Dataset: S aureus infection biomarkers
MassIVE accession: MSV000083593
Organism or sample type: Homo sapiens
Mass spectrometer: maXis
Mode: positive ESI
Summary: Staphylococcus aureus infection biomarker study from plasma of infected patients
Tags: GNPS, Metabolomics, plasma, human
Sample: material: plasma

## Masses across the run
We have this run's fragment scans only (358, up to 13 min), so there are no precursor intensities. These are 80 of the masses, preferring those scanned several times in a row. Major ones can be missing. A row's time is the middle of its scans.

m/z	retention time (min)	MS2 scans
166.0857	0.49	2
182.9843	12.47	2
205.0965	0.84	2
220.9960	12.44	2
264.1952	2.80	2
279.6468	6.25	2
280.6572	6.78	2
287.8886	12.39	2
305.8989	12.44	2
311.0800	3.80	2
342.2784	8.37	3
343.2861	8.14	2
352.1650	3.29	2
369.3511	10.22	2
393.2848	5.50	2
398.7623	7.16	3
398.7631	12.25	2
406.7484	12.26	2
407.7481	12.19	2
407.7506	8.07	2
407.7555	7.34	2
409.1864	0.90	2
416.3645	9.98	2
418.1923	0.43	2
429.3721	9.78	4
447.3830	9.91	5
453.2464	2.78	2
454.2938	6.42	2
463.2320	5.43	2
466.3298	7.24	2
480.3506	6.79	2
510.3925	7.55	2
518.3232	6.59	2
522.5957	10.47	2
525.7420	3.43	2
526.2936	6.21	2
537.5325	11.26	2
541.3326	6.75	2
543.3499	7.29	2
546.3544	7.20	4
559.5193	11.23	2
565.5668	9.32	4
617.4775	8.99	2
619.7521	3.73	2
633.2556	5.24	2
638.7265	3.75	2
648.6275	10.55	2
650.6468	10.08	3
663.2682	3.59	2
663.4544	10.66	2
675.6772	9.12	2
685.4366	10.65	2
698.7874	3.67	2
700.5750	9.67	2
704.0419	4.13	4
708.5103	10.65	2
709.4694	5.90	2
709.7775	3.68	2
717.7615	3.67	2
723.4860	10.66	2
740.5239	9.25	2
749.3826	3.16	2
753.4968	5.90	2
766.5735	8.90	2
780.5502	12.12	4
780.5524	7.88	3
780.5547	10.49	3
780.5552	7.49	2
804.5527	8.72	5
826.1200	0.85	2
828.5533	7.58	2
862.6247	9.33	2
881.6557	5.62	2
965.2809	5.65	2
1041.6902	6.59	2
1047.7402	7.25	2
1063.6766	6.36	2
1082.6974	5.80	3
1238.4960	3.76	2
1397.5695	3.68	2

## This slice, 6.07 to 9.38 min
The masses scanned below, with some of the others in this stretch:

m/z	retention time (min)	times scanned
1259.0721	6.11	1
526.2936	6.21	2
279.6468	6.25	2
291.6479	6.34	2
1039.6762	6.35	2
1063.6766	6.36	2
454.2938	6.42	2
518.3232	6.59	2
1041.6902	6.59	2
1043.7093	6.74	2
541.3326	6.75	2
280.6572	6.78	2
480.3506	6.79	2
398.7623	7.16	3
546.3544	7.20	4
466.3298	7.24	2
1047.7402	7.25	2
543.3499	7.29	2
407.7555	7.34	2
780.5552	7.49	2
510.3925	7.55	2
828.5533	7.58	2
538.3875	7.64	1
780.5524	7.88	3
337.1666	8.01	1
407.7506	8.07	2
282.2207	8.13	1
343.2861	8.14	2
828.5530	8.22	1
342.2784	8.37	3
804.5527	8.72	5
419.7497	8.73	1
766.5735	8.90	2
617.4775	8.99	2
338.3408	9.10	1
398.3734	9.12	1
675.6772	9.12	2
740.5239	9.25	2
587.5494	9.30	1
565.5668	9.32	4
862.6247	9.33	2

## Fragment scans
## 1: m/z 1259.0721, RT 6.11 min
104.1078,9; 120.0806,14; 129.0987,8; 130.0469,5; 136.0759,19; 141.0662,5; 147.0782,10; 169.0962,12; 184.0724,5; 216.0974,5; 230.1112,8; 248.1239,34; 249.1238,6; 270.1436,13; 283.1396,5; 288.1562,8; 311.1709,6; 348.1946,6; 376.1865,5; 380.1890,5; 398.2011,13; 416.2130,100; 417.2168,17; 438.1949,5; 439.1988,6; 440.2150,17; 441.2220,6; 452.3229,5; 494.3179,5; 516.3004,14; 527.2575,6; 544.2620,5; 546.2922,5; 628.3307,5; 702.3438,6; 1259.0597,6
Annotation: Fragments with one fitting formula: 120.0806 C8H10N+, 104.1078 C5H14NO+. No formula scored well. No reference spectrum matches.

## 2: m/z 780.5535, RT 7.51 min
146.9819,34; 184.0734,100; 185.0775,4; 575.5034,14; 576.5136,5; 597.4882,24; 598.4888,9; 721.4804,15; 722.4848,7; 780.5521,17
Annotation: Ion formula probably C42H80NNaO8P+. Estimated probability 0.62. Class: Glycerophospholipids.
Assigned peaks:
  780.5521 = C42H80NNaO8P+ (precursor)
  721.4804 = C39H71NaO8P+
  146.9819 = C2H5NaO4P+

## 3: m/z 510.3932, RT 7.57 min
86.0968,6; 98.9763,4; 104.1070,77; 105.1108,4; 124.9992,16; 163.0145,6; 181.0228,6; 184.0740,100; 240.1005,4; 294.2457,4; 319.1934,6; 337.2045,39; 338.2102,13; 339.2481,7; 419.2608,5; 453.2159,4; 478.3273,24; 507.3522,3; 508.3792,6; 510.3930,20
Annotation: Ion formula C26H57NO6P+; adduct and structure open.

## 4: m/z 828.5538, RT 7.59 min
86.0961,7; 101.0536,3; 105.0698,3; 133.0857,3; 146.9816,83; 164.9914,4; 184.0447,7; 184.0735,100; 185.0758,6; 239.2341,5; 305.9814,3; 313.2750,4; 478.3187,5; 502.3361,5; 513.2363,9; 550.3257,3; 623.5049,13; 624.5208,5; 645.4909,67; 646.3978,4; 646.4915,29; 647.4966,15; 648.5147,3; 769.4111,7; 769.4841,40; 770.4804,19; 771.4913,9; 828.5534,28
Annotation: Ion formula probably C46H80NNaO8P+. Estimated probability 0.89. Class: Glycerophospholipids.
Assigned peaks:
  828.5534 = C46H80NNaO8P+ (precursor)
  513.2363 = C27H39NaO6P+
  239.2341 = C16H31O+
  164.9914 = C2H7NaO5P+
  146.9816 = C2H5NaO4P+
  86.0961 = C5H12N+

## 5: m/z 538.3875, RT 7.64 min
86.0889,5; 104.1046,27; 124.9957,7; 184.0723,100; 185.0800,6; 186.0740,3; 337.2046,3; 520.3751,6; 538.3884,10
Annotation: Tentatively the lipid LPC 19:0 (C27H56NO7P, [M+H]+). Estimated probability 0.54.
Assigned peaks:
  538.3884 = C27H57NO7P+ (precursor)
  520.3751 = C27H55NO6P+
  185.0800 = C9H13O4+

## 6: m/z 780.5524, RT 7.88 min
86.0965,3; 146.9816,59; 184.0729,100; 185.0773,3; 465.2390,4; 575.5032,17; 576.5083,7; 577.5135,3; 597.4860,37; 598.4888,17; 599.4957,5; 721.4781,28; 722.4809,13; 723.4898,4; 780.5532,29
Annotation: Ion formula probably C42H80NNaO8P+. Estimated probability 0.62. Class: Glycerophospholipids.
Assigned peaks:
  780.5532 = C42H80NNaO8P+ (precursor)
  721.4781 = C39H71NaO8P+
  146.9816 = C2H5NaO4P+

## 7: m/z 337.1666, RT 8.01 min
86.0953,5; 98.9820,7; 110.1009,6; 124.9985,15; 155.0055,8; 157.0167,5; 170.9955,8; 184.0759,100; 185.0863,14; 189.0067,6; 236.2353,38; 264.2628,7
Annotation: Reads as metal adduct ion. A better scan would help confirm this. Estimated probability 0.65.

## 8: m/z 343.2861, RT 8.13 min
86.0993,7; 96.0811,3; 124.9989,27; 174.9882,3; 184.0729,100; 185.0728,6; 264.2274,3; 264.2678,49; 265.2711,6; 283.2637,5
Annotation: Ranked ion formulas (unconfirmed): C21H35N4+, score 0.14. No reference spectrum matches.

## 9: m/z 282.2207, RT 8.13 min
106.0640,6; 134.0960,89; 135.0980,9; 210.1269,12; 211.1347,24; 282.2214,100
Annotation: Tentatively N-phenyl-4-(2,4,4-trimethylpentan-2-yl)aniline, CC(C)(C)CC(C)(C)c1ccc(Nc2ccccc2)cc1 (C20H27N, [M+H]+). Estimated probability 0.58. Class: Benzene and substituted derivatives.
Ranked candidates for C20H27N [M+H]+:
  N-phenyl-4-(2,4,4-trimethylpentan-2-yl)aniline, CC(C)(C)CC(C)(C)c1ccc(Nc2ccccc2)cc1 0.58
  DBDPA, CC(C)(C)c1ccc(Nc2ccc(C(C)(C)C)cc2)cc1 0.10
  4-(2-methylheptan-2-yl)-N-phenylaniline, CCCCCC(C)(C)c1ccc(Nc2ccccc2)cc1 0.06
  other 0.26
Assigned peaks:
  282.2214 = C20H28N+ (precursor)
  210.1269 = C15H16N+
  134.0960 = C9H12N+
  106.0640 = C7H8N+

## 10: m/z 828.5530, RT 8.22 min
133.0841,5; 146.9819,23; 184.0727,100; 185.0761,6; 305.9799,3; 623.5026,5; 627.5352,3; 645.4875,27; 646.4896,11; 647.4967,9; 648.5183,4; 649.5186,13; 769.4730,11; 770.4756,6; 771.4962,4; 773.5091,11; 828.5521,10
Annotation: Ion formula probably C46H80NNaO8P+. Estimated probability 0.89. Class: Glycerophospholipids.
Assigned peaks:
  828.5521 = C46H80NNaO8P+ (precursor)
  771.4962 = C43H73NaO8P+
  770.4756 = C42H70NNaO8P+
  769.4730 = C43H71NaO8P+
  146.9819 = C2H5NaO4P+

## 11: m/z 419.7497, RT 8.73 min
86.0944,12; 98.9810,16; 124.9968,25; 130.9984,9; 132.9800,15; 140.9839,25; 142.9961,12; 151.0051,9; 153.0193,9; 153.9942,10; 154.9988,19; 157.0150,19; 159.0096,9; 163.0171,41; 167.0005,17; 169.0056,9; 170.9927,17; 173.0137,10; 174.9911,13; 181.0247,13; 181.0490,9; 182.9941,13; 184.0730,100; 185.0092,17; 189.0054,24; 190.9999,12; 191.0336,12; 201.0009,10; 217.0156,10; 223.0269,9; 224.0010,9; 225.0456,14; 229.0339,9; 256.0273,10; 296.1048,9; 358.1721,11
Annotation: Fragments with one fitting formula: 142.9961 C5H3O5+. No formula scored well. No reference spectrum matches.

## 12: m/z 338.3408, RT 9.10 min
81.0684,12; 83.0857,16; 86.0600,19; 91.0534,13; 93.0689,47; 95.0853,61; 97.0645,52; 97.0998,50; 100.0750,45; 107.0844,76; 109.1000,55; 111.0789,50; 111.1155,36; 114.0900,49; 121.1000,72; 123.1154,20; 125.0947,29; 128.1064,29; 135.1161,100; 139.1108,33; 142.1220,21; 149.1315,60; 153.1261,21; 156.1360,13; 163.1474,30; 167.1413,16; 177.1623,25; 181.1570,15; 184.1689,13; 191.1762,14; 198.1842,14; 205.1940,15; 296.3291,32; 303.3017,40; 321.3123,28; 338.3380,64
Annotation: C22H43NO, [M+H]+: FA 22:1 amide or an isomer (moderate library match). (fatty acid amide).
Assigned peaks:
  338.3380 = C22H44NO+ (precursor)
  321.3123 = C22H41O+
  303.3017 = C22H39+
  198.1842 = C12H24NO+
  184.1689 = C11H22NO+
  181.1570 = C12H21O+
  177.1623 = C13H21+
  167.1413 = C11H19O+
  163.1474 = C12H19+
  153.1261 = C10H17O+
  149.1315 = C11H17+
  142.1220 = C8H16NO+
  139.1108 = C9H15O+
  135.1161 = C10H15+
  128.1064 = C7H14NO+
  125.0947 = C8H13O+
  123.1154 = C9H15+
  121.1000 = C9H13+
  114.0900 = C6H12NO+
  111.1155 = C8H15+
  111.0789 = C7H11O+
  109.1000 = C8H13+
  107.0844 = C8H11+
  100.0750 = C5H10NO+
  97.0998 = C7H13+
  97.0645 = C6H9O+
  95.0853 = C7H11+
  93.0689 = C7H9+
  86.0600 = C4H8NO+
  83.0857 = C6H11+
  81.0684 = C6H9+

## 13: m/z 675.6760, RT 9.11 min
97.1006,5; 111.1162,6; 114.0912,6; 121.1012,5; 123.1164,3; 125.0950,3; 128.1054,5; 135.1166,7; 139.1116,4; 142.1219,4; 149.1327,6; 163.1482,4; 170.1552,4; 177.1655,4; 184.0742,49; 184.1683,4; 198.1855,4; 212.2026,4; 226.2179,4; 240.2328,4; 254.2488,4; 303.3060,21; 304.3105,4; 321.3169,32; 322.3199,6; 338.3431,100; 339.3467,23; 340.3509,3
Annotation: Appears at about the same time as scan 12, and the two masses fit one molecule, C22H43NO, as [M+H]+ there and [2M+H]+ here. Without that clue: Possibly a dimer of the ion at 338.3431. Fragments with one fitting formula: 149.1327 C11H17+, 135.1166 C10H15+, 111.1162 C8H15+. Ranked ion formulas (unconfirmed): C44H87N2O2+, score 0.36. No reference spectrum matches.

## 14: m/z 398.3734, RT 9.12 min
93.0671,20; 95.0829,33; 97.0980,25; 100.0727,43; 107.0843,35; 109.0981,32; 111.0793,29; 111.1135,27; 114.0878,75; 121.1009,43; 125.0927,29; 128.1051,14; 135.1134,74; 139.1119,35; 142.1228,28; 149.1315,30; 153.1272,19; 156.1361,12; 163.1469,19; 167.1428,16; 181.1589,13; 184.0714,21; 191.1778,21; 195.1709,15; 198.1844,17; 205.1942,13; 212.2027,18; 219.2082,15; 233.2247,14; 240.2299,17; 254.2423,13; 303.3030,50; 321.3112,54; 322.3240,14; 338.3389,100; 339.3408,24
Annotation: Fragments with one fitting formula: 121.1009 C9H13+. No formula scored well. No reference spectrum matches.

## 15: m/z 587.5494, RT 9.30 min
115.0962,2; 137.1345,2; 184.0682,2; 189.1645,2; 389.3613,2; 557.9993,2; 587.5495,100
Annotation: Ion formula C36H72N2NaO2+; adduct and structure open. Another ion of the same compound would help confirm this.

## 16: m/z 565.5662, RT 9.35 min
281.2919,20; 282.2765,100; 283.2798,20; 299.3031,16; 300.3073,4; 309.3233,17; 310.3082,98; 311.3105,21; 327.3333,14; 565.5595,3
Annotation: [M+H]+ of C36H72N2O2; probably N-[2-(hexadecanoylamino)ethyl]octadecanamide, CCCCCCCCCCCCCCCCCC(=O)NCCNC(=O)CCCCCCCCCCCCCCC or a near isomer. Estimated probability 0.73. Class: Fatty Acyls.
Assigned peaks:
  565.5595 = C36H73N2O2+ (precursor)
  327.3333 = C20H43N2O+
  310.3082 = C20H40NO+
  309.3233 = C20H41N2+
  299.3031 = C18H39N2O+
  282.2765 = C18H36NO+
  281.2919 = C18H37N2+

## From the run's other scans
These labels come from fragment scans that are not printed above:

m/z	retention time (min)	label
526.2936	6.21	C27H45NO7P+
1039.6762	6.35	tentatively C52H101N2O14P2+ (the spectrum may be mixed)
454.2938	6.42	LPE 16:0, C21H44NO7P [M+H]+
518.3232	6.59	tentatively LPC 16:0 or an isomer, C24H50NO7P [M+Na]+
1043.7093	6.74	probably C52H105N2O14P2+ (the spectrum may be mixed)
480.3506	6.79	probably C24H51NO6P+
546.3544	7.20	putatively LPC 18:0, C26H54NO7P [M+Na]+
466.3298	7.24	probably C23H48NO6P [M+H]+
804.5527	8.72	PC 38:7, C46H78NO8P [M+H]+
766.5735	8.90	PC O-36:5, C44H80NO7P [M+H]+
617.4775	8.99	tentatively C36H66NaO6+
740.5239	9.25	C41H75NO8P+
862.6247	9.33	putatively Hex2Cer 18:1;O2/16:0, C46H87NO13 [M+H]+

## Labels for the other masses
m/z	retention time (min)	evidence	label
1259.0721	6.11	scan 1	not assigned
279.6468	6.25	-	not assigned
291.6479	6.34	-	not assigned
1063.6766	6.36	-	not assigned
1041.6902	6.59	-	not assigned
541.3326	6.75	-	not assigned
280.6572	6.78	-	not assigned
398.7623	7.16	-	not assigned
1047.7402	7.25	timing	probably [2M+H]+ of the molecule that gives 546.3544 (putatively LPC 18:0)
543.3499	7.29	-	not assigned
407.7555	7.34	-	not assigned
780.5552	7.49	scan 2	tentatively C42H80NNaO8P+
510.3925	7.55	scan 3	probably C26H57NO6P+
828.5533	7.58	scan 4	tentatively C46H80NNaO8P+
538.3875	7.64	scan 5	tentatively LPC 19:0, C27H56NO7P [M+H]+
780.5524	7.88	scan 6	tentatively C42H80NNaO8P+
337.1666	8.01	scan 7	probably a metal adduct ion
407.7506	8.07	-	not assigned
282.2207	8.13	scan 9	tentatively N-phenyl-4-(2,4,4-trimethylpentan-2-yl)aniline, C20H27N [M+H]+, usually a lab contaminant
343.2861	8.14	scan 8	not assigned
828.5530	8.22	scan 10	tentatively C46H80NNaO8P+
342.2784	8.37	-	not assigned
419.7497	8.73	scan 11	not assigned
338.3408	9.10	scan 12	tentatively FA 22:1 amide or an isomer, C22H43NO [M+H]+, usually a lab contaminant
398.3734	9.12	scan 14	not assigned
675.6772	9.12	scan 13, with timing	probably [2M+H]+ of the molecule that gives 338.3408 (tentatively FA 22:1 amide or an isomer), usually a lab contaminant
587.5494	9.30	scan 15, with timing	probably [M+Na]+ of the molecule that gives 565.5668 (likely N-[2-(hexadecanoylamino)ethyl]octadecanamide or an isomer), usually a lab contaminant
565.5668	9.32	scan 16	likely N-[2-(hexadecanoylamino)ethyl]octadecanamide or an isomer, C36H72N2O2 [M+H]+, usually a lab contaminant

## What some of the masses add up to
- At 7.20 min, 2 masses probably come from one molecule, putatively LPC 18:0 (C26H54NO7P): 546.3544 [M+Na]+ and 1047.7402 [2M+H]+.
- At 9.10 min, 2 masses probably come from one molecule, tentatively FA 22:1 amide or an isomer (C22H43NO), usually a lab contaminant: 338.3408 [M+H]+ and 675.6772 [2M+H]+.
- At 9.32 min, 2 masses probably come from one molecule, likely N-[2-(hexadecanoylamino)ethyl]octadecanamide or an isomer (C36H72N2O2), usually a lab contaminant: 565.5668 [M+H]+ and 587.5494 [M+Na]+.